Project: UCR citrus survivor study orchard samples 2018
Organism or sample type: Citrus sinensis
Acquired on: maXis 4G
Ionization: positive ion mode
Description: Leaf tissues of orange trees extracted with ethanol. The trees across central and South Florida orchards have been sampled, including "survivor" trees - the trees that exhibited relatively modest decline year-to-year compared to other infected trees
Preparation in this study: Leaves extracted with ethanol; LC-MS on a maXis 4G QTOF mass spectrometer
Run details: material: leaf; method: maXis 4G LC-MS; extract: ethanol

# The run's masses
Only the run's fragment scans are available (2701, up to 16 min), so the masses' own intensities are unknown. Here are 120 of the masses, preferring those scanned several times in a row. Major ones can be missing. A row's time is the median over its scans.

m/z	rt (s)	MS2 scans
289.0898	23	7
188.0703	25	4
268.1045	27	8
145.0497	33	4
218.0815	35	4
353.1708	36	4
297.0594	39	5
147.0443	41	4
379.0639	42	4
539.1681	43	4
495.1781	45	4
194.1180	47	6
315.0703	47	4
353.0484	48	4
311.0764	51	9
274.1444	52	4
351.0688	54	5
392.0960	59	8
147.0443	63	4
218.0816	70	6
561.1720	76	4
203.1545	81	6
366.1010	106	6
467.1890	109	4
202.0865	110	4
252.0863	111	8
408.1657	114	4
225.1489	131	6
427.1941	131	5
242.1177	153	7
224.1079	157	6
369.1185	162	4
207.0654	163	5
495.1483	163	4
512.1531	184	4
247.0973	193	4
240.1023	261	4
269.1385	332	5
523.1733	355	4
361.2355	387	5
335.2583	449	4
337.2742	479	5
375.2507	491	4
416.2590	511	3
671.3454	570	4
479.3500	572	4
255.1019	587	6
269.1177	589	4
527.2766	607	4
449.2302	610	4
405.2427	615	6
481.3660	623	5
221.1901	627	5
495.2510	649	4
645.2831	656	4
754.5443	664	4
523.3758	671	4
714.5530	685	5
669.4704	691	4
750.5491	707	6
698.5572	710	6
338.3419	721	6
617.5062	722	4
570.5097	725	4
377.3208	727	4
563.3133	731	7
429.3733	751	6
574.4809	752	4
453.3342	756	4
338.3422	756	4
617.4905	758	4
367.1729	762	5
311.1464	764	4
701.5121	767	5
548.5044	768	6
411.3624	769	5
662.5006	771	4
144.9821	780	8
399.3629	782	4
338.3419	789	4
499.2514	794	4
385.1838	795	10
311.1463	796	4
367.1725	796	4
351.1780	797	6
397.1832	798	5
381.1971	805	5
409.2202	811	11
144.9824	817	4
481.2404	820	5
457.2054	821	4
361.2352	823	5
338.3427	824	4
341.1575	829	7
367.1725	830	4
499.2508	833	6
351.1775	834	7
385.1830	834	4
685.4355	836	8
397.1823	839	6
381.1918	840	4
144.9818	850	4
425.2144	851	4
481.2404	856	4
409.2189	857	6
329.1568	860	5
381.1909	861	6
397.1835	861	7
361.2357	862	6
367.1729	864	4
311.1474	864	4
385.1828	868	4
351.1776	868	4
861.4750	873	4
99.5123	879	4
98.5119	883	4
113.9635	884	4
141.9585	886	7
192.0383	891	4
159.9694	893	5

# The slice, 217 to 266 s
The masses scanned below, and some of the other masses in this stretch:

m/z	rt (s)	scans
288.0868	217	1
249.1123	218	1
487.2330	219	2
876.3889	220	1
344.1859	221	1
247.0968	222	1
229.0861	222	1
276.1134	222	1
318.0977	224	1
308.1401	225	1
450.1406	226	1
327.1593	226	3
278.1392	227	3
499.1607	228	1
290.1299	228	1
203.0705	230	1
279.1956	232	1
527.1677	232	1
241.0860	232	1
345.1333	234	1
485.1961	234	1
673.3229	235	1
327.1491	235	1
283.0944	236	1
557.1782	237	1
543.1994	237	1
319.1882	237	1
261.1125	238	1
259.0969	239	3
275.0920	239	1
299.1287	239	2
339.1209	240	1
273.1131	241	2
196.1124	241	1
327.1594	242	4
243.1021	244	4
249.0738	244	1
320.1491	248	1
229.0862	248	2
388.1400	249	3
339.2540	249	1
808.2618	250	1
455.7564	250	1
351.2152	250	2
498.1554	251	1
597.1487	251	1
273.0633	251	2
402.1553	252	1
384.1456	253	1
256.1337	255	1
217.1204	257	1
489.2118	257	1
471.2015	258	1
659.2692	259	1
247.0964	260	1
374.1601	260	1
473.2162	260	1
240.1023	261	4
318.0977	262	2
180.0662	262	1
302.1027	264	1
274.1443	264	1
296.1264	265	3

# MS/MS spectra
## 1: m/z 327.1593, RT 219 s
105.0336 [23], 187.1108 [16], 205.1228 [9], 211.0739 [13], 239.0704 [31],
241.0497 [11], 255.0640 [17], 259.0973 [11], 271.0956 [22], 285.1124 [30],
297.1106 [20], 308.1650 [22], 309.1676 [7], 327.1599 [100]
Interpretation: Likely formula C20H22O4 ([M+H]+, ion C20H23O4+).
Assigned peaks:
  327.1599: C20H23O4+ (precursor)
  297.1106: C18H17O4+
  285.1124: C17H17O4+
  271.0956: C16H15O4+
  259.0973: C15H15O4+
  255.0640: C15H11O4+
  241.0497: C14H9O4+
  239.0704: C15H11O3+
  205.1228: C13H17O2+
  187.1108: C13H15O+
  105.0336: C7H5O+
Candidates for C20H22O4 [M+H]+, with the chance of each:
  Dentatin, C=CC(C)(C)c1c2c(c(OC)c3ccc(=O)oc13)C=CC(C)(C)O2: 0.29
  C=CC(C)(C)c1c(OC)c2c(c3ccc(=O)oc13)OC(C)(C)C=C2: 0.17
  something else: 0.54

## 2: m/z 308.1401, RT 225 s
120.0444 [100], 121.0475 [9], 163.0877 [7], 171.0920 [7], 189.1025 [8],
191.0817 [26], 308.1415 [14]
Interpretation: Likely formula C18H17N3O2 ([M+H]+, ion C18H18N3O2+).
Assigned peaks:
  308.1415: C18H18N3O2+ (precursor)
  191.0817: C10H11N2O2+
  189.1025: C11H13N2O+
  171.0920: C11H11N2+
  120.0444: C7H6NO+

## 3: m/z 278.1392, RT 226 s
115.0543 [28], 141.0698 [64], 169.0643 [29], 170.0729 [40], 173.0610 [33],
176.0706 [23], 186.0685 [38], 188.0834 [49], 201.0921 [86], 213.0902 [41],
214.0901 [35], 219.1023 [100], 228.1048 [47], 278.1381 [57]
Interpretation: Ion formula C15H20NO4+; adduct and structure open.
Assigned peaks:
  278.1381: C15H20NO4+ (precursor)
  219.1023: C13H15O3+
  213.0902: C14H13O2+
  201.0921: C13H13O2+
  188.0834: C12H12O2+•
  186.0685: C12H10O2+•
  176.0706: C10H10NO2+
  170.0729: C12H10O+•
  169.0643: C12H9O+
  141.0698: C11H9+
  115.0543: C9H7+

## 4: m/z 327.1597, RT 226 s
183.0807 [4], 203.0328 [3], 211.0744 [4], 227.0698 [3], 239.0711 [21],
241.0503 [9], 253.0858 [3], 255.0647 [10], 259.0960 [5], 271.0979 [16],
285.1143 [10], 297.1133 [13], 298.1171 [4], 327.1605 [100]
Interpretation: Likely formula C20H22O4 ([M+H]+, ion C20H23O4+).
Assigned peaks:
  327.1605: C20H23O4+ (precursor)
  297.1133: C18H17O4+
  271.0979: C16H15O4+
  259.0960: C15H15O4+
  255.0647: C15H11O4+
  253.0858: C16H13O3+
  241.0503: C14H9O4+
  239.0711: C15H11O3+
  227.0698: C14H11O3+
  211.0744: C14H11O2+
  203.0328: C11H7O4+
  183.0807: C13H11O+
Candidates for C20H22O4 [M+H]+, with the chance of each:
  Dentatin, C=CC(C)(C)c1c2c(c(OC)c3ccc(=O)oc13)C=CC(C)(C)O2: 0.29
  C=CC(C)(C)c1c(OC)c2c(c3ccc(=O)oc13)OC(C)(C)C=C2: 0.17
  something else: 0.54

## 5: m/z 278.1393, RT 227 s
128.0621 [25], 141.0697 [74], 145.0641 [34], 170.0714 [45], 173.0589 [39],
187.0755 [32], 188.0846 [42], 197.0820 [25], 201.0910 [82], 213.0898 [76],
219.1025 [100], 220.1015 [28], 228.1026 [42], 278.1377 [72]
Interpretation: Ion formula C15H20NO4+; adduct and structure open.
Assigned peaks:
  278.1377: C15H20NO4+ (precursor)
  228.1026: C14H14NO2+
  219.1025: C13H15O3+
  201.0910: C13H13O2+
  187.0755: C12H11O2+
  173.0589: C11H9O2+
  145.0641: C10H9O+
  141.0697: C11H9+
  128.0621: C10H8+•

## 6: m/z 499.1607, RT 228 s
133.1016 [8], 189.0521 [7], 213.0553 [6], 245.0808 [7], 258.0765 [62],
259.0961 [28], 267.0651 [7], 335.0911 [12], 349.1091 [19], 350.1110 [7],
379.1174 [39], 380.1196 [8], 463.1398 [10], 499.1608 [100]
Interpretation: Likely formula C26H26O10 ([M+H]+, ion C26H27O10+). A better scan would help confirm this.
Assigned peaks:
  499.1608: C26H27O10+ (precursor)
  463.1398: C26H23O8+
  379.1174: C22H19O6+
  335.0911: C20H15O5+
  267.0651: C16H11O4+
  259.0961: C15H15O4+
  245.0808: C14H13O4+
  213.0553: C13H9O3+
  133.1016: C10H13+

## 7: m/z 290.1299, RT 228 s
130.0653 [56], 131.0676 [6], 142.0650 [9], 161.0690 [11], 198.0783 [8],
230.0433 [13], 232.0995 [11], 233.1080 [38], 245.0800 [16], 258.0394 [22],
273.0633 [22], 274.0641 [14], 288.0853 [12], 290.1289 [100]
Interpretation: Ion formula probably C18H16N3O+. A better scan would help confirm this.

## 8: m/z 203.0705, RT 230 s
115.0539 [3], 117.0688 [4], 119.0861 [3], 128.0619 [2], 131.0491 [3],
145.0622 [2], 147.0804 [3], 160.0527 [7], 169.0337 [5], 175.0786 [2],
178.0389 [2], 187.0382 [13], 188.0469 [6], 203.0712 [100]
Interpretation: Likely formula C12H10O3 ([M+H]+, ion C12H11O3+).
Assigned peaks:
  203.0712: C12H11O3+ (precursor)
  188.0469: C11H8O3+•
  187.0382: C11H7O3+
  160.0527: C10H8O2+•
  147.0804: C10H11O+
  131.0491: C9H7O+
  128.0619: C10H8+•
  119.0861: C9H11+
  115.0539: C9H7+
Candidates for C12H10O3 [M+H]+, with the chance of each:
  6-ethenyl-7-methoxychromen-2-one, C=Cc1cc2ccc(=O)oc2cc1OC: 0.10
  something else: 0.90

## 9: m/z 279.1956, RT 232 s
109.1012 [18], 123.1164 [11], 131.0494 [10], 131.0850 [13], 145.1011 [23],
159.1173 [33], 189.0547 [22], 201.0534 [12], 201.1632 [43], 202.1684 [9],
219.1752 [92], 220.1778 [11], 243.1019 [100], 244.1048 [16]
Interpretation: Ion formula probably C17H27O3+.
Assigned peaks:
  219.1752: C15H23O+
  201.1632: C15H21+
  159.1173: C12H15+
  145.1011: C11H13+
  131.0850: C10H11+
  131.0494: C9H7O+
  123.1164: C9H15+
  109.1012: C8H13+

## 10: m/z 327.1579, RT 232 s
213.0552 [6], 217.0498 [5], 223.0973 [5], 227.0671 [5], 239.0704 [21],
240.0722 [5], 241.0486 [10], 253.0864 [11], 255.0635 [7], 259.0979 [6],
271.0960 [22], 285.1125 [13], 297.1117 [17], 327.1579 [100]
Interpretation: Likely formula C20H22O4 ([M+H]+, ion C20H23O4+).
Assigned peaks:
  327.1579: C20H23O4+ (precursor)
  297.1117: C18H17O4+
  285.1125: C17H17O4+
  271.0960: C16H15O4+
  259.0979: C15H15O4+
  253.0864: C16H13O3+
  241.0486: C14H9O4+
  239.0704: C15H11O3+
  223.0973: C12H15O4+
  217.0498: C12H9O4+
  213.0552: C13H9O3+
Candidates for C20H22O4 [M+H]+, with the chance of each:
  Dentatin, C=CC(C)(C)c1c2c(c(OC)c3ccc(=O)oc13)C=CC(C)(C)O2: 0.29
  C=CC(C)(C)c1c(OC)c2c(c3ccc(=O)oc13)OC(C)(C)C=C2: 0.17
  something else: 0.54

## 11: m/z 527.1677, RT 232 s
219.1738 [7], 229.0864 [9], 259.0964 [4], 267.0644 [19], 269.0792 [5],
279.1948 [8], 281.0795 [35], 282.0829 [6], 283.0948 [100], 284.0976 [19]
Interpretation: Likely formula C29H28O8 ([M+Na]+, ion C29H28NaO8+). A better scan would help confirm this.
Assigned peaks:
  283.0948: C15H16NaO4+
  269.0792: C14H14NaO4+
  267.0644: C16H11O4+
  259.0964: C15H15O4+
  229.0864: C14H13O3+

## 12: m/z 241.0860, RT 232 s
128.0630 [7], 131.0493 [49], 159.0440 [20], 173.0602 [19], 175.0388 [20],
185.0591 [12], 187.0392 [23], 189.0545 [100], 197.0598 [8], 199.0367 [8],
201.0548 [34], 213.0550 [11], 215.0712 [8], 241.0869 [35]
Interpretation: Level 3: related to the [M+H-H2O]+ ion of Micromarin F, COc1ccc2ccc(=O)oc2c1CC=C(C)CO, with -H2 (-2.0157 Da). 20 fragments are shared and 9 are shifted. Ion formula C15H13O3+. The scaffold is a hypothesis.
Assigned peaks:
  241.0869: C15H13O3+ (precursor)
  215.0712: C13H11O3+
  213.0550: C13H9O3+
  201.0548: C12H9O3+
  197.0598: C13H9O2+
  189.0545: C11H9O3+
  187.0392: C11H7O3+
  185.0591: C12H9O2+
  175.0388: C10H7O3+
  173.0602: C11H9O2+
  159.0440: C10H7O2+
  131.0493: C9H7O+

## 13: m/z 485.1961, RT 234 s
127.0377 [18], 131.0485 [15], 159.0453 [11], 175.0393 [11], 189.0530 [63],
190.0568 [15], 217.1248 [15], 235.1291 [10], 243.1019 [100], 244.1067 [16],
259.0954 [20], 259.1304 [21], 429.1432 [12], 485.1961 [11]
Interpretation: The ion at 243.1019 would be the monomer if this is a proton-bound dimer. Formula: undetermined. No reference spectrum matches.

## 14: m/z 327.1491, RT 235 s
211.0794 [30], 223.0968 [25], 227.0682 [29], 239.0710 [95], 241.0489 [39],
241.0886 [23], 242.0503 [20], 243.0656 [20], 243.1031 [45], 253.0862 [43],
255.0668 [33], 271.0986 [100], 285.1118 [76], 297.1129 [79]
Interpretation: Formula: undetermined. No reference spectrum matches.

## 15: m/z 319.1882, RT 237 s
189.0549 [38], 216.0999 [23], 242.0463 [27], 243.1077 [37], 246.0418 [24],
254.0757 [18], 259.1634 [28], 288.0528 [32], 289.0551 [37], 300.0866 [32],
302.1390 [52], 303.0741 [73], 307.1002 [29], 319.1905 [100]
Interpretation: Formula: undetermined. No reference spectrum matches.

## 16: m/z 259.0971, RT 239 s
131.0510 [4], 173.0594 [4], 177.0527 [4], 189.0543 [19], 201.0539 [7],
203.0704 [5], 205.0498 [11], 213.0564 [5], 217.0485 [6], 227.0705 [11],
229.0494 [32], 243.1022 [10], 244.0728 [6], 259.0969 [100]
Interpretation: Ion formula C15H15O4+; adduct and structure open.
Assigned peaks:
  259.0969: C15H15O4+ (precursor)
  244.0728: C14H12O4+•
  229.0494: C13H9O4+
  227.0705: C14H11O3+
  217.0485: C12H9O4+
  205.0498: C11H9O4+
  203.0704: C12H11O3+
  201.0539: C12H9O3+
  189.0543: C11H9O3+
  173.0594: C11H9O2+

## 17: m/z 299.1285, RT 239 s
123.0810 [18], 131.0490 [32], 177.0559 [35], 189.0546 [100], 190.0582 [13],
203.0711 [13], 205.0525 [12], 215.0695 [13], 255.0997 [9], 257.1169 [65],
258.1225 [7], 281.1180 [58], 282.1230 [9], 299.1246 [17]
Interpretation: Ion formula C18H19O4+; adduct and structure open. Likely class: Coumarins and derivatives.
Assigned peaks:
  299.1246: C18H19O4+ (precursor)
  281.1180: C18H17O3+
  257.1169: C16H17O3+
  215.0695: C13H11O3+
  203.0711: C12H11O3+
  189.0546: C11H9O3+
  131.0490: C9H7O+
  123.0810: C8H11O+

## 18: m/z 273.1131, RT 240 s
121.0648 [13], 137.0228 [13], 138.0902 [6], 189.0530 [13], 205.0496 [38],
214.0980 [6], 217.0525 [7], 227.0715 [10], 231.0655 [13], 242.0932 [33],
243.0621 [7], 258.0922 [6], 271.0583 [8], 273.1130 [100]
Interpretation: Ion formula C16H17O4+; adduct and structure open.
Assigned peaks:
  273.1130: C16H17O4+ (precursor)
  242.0932: C15H14O3+•
  231.0655: C13H11O4+
  227.0715: C14H11O3+
  214.0980: C14H14O2+•
  205.0496: C11H9O4+
  137.0228: C7H5O3+
  121.0648: C8H9O+

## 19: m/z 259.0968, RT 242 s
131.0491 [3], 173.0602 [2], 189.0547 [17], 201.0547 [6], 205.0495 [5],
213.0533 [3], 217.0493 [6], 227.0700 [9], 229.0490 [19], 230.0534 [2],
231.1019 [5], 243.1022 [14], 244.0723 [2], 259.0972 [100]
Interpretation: Ion formula C15H15O4+; adduct and structure open.
Assigned peaks:
  259.0972: C15H15O4+ (precursor)
  244.0723: C14H12O4+•
  231.1019: C14H15O3+
  229.0490: C13H9O4+
  227.0700: C14H11O3+
  217.0493: C12H9O4+
  205.0495: C11H9O4+
  201.0547: C12H9O3+
  189.0547: C11H9O3+
  173.0602: C11H9O2+
  131.0491: C9H7O+

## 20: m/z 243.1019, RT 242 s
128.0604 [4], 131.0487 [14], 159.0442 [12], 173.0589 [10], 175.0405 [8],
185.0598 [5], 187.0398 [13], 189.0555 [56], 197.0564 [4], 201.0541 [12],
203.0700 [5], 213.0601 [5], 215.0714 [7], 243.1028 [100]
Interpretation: Ion formula C15H15O3+; adduct and structure open. Likely class: Coumarins and derivatives.
Assigned peaks:
  243.1028: C15H15O3+ (precursor)
  215.0714: C13H11O3+
  203.0700: C12H11O3+
  201.0541: C12H9O3+
  189.0555: C11H9O3+
  187.0398: C11H7O3+
  185.0598: C12H9O2+
  173.0589: C11H9O2+
  159.0442: C10H7O2+
  131.0487: C9H7O+

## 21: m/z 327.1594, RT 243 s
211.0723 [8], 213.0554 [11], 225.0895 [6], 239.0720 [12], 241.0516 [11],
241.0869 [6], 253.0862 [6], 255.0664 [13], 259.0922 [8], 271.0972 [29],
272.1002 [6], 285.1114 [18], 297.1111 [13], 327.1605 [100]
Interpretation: Likely formula C20H22O4 ([M+H]+, ion C20H23O4+).
Assigned peaks:
  327.1605: C20H23O4+ (precursor)
  297.1111: C18H17O4+
  285.1114: C17H17O4+
  271.0972: C16H15O4+
  255.0664: C15H11O4+
  253.0862: C16H13O3+
  241.0869: C15H13O3+
  213.0554: C13H9O3+
Candidates for C20H22O4 [M+H]+, with the chance of each:
  Dentatin, C=CC(C)(C)c1c2c(c(OC)c3ccc(=O)oc13)C=CC(C)(C)O2: 0.29
  C=CC(C)(C)c1c(OC)c2c(c3ccc(=O)oc13)OC(C)(C)C=C2: 0.17
  something else: 0.54

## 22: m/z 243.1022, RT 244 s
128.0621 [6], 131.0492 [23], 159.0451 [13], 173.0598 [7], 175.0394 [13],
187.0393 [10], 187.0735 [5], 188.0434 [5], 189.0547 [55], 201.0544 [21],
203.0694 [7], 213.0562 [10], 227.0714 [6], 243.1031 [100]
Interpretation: Ion formula C15H15O3+; adduct and structure open. Likely class: Coumarins and derivatives.
Assigned peaks:
  243.1031: C15H15O3+ (precursor)
  227.0714: C14H11O3+
  203.0694: C12H11O3+
  201.0544: C12H9O3+
  189.0547: C11H9O3+
  187.0393: C11H7O3+
  175.0394: C10H7O3+
  173.0598: C11H9O2+
  131.0492: C9H7O+
  128.0621: C10H8+•

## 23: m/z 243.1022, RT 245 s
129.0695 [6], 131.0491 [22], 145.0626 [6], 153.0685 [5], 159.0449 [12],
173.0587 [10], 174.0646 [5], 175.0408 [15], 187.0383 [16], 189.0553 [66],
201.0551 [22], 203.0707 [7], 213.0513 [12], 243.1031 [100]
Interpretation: Ion formula C15H15O3+; adduct and structure open. Likely class: Coumarins and derivatives.
Assigned peaks:
  243.1031: C15H15O3+ (precursor)
  203.0707: C12H11O3+
  201.0551: C12H9O3+
  189.0553: C11H9O3+
  187.0383: C11H7O3+
  173.0587: C11H9O2+
  159.0449: C10H7O2+
  131.0491: C9H7O+
  129.0695: C10H9+

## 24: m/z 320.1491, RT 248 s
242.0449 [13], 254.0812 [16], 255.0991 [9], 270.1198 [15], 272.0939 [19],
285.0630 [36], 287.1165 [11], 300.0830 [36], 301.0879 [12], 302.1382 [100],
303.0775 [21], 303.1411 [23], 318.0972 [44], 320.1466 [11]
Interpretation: Ion formula probably C17H22NO5+. Some main peaks are unassigned, so the spectrum may be mixed.

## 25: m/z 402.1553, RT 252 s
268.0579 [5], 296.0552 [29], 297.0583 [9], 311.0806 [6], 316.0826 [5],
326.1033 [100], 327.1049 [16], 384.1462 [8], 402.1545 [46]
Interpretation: Likely formula C21H23NO7 ([M+H]+, ion C21H24NO7+). Likely class: Quinolines and derivatives.
Assigned peaks:
  402.1545: C21H24NO7+ (precursor)
  384.1462: C21H22NO6+
  326.1033: C18H16NO5+
  316.0826: C16H14NO6+

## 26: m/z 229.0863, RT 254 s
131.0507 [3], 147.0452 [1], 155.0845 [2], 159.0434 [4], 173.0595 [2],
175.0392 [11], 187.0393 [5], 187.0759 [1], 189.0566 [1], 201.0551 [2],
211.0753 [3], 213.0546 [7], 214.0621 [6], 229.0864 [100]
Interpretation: Ion formula C14H13O3+; adduct and structure open. Likely class: Coumarins and derivatives.
Assigned peaks:
  229.0864: C14H13O3+ (precursor)
  214.0621: C13H10O3+•
  213.0546: C13H9O3+
  211.0753: C14H11O2+
  201.0551: C12H9O3+
  187.0759: C12H11O2+
  187.0393: C11H7O3+
  175.0392: C10H7O3+
  173.0595: C11H9O2+
  159.0434: C10H7O2+

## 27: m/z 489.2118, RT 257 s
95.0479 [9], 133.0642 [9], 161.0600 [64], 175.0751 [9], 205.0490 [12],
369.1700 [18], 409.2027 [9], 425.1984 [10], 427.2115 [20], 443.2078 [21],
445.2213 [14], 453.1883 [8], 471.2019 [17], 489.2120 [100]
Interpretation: Likely formula C26H32O9 ([M+H]+, ion C26H33O9+).
Assigned peaks:
  489.2120: C26H33O9+ (precursor)
  471.2019: C26H31O8+
  453.1883: C26H29O7+
  445.2213: C25H33O7+
  443.2078: C25H31O7+
  427.2115: C25H31O6+
  409.2027: C25H29O5+
  369.1700: C22H25O5+
  205.0490: C11H9O4+
  175.0751: C11H11O2+
  161.0600: C10H9O2+
  133.0642: C9H9O+

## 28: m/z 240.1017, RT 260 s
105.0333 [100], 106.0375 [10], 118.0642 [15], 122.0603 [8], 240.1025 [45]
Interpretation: Likely formula C15H13NO2 ([M+H]+, ion C15H14NO2+).
Assigned peaks:
  240.1025: C15H14NO2+ (precursor)
  122.0603: C7H8NO+
  118.0642: C8H8N+
  105.0333: C7H5O+

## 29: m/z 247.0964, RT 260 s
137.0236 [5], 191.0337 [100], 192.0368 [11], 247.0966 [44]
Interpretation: Ion formula C14H15O4+; adduct and structure open.
Assigned peaks:
  247.0966: C14H15O4+ (precursor)
  191.0337: C10H7O4+
  137.0236: C7H5O3+

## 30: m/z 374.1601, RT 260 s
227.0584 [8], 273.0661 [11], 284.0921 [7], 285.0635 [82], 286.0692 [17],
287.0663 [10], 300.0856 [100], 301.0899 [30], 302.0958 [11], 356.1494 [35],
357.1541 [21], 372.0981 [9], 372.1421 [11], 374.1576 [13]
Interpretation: Losses from the precursor: H2O to 356.1494. Tentative formulas, best first: C20H24NO6+, score 0.94. Top candidate: [M+H]+ of C20H23NO6. If C20H24NO6+: peaks explained: 356.1494 C20H22NO5+, 300.0856 C16H14NO5+, 284.0921 C16H14NO4+. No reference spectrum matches.

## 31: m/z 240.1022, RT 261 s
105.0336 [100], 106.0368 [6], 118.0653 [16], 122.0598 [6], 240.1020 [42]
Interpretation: Likely formula C15H13NO2 ([M+H]+, ion C15H14NO2+).
Assigned peaks:
  240.1020: C15H14NO2+ (precursor)
  122.0598: C7H8NO+
  118.0653: C8H8N+
  105.0336: C7H5O+

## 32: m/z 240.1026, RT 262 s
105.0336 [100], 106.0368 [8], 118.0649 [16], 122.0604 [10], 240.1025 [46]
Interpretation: Likely formula C15H13NO2 ([M+H]+, ion C15H14NO2+).
Assigned peaks:
  240.1025: C15H14NO2+ (precursor)
  122.0604: C7H8NO+
  118.0649: C8H8N+
  105.0336: C7H5O+

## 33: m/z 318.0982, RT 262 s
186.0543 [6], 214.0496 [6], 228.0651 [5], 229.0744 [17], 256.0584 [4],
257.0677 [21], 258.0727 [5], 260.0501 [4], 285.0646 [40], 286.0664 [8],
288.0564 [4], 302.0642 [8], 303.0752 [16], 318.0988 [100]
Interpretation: Likely formula C16H15NO6 ([M+H]+, ion C16H16NO6+). Likely class: Quinolines and derivatives.
Assigned peaks:
  318.0988: C16H16NO6+ (precursor)
  303.0752: C15H13NO6+•
  285.0646: C15H11NO5+•
  257.0677: C14H11NO4+•
  229.0744: C13H11NO3+•
  228.0651: C13H10NO3+
  214.0496: C12H8NO3+
  186.0543: C11H8NO2+

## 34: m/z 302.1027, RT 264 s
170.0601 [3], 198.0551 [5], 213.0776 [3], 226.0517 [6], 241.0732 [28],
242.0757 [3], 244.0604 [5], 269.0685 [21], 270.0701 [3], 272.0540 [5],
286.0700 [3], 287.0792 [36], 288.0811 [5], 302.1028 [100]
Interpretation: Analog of 2-hydroxy-1,3-dimethoxy-10-methylacridin-9-one (COc1cc2c(c(OC)c1O)c(=O)c1ccccc1n2C); mass difference +15.9949, +O. 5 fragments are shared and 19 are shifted. Ion C16H16NO5+, neutral C16H15NO5. Suggests an extra oxygen (hydroxylated or oxidized form). The scaffold is a hypothesis.
Assigned peaks:
  302.1028: C16H16NO5+ (precursor)
  287.0792: C15H13NO5+•
  286.0700: C15H12NO5+
  272.0540: C14H10NO5+
  269.0685: C15H11NO4+•
  244.0604: C13H10NO4+
  241.0732: C14H11NO3+•
  198.0551: C12H8NO2+
  170.0601: C11H8NO+

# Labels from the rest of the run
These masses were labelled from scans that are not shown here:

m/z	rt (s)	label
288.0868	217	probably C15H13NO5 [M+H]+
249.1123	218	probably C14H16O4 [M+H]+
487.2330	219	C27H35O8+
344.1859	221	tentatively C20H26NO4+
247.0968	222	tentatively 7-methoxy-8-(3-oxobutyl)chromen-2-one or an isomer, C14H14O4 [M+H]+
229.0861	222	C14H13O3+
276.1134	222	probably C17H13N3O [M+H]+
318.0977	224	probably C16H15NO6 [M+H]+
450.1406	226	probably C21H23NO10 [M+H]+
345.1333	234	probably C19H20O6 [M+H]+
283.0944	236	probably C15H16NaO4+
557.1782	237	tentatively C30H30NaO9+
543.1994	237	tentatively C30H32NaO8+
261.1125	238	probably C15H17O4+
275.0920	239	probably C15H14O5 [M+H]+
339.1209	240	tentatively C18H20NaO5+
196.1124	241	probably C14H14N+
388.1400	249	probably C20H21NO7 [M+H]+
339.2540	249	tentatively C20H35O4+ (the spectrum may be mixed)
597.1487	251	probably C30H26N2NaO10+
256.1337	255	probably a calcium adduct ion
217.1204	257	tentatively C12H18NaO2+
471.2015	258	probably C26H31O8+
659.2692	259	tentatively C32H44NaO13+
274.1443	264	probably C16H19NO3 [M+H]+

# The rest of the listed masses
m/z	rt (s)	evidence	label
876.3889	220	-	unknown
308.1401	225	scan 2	probably C18H17N3O2 [M+H]+
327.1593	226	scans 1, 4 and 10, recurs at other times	probably C20H22O4 [M+H]+ (perhaps background, or a peak's tail)
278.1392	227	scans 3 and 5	C15H20NO4+
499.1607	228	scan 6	probably C26H26O10 [M+H]+
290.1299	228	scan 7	tentatively C18H16N3O+
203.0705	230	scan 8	probably C12H10O3 [M+H]+
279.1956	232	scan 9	tentatively C17H27O3+
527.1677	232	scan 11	probably C29H28O8 [M+Na]+
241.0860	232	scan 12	C15H13O3+
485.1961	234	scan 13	unknown
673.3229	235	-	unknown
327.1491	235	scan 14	unknown
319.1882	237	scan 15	unknown
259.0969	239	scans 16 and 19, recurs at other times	C15H15O4+ (perhaps background, or a peak's tail)
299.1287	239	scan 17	C18H19O4+
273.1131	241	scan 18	C16H17O4+
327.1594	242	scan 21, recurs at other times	probably C20H22O4 [M+H]+ (perhaps background, or a peak's tail)
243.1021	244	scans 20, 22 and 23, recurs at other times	C15H15O3+ (perhaps background, or a peak's tail)
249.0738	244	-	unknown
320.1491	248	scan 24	tentatively C17H22NO5+ (the spectrum may be mixed)
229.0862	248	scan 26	C14H13O3+
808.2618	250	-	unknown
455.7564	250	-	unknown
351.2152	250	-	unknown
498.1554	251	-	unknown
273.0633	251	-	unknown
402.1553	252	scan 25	probably C21H23NO7 [M+H]+
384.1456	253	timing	probably [M+H-H2O]+ of the molecule that gives 402.1553 (C21H23NO7)
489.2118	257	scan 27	probably C26H32O9 [M+H]+
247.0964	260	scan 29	C14H15O4+
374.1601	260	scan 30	unknown
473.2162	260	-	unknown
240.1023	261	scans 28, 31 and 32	probably C15H13NO2 [M+H]+
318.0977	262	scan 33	probably C16H15NO6 [M+H]+
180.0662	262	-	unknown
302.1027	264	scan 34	C16H16NO5+
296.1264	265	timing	probably [M+Na]+ of the molecule that gives 274.1443 (C16H19NO3)

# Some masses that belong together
- At 252 s, 2 masses probably come from one molecule, C21H23NO7: 402.1553 [M+H]+ and 384.1456 [M+H-H2O]+.
- At 264 s, 2 masses probably come from one molecule, C16H19NO3: 274.1443 [M+H]+ and 296.1264 [M+Na]+.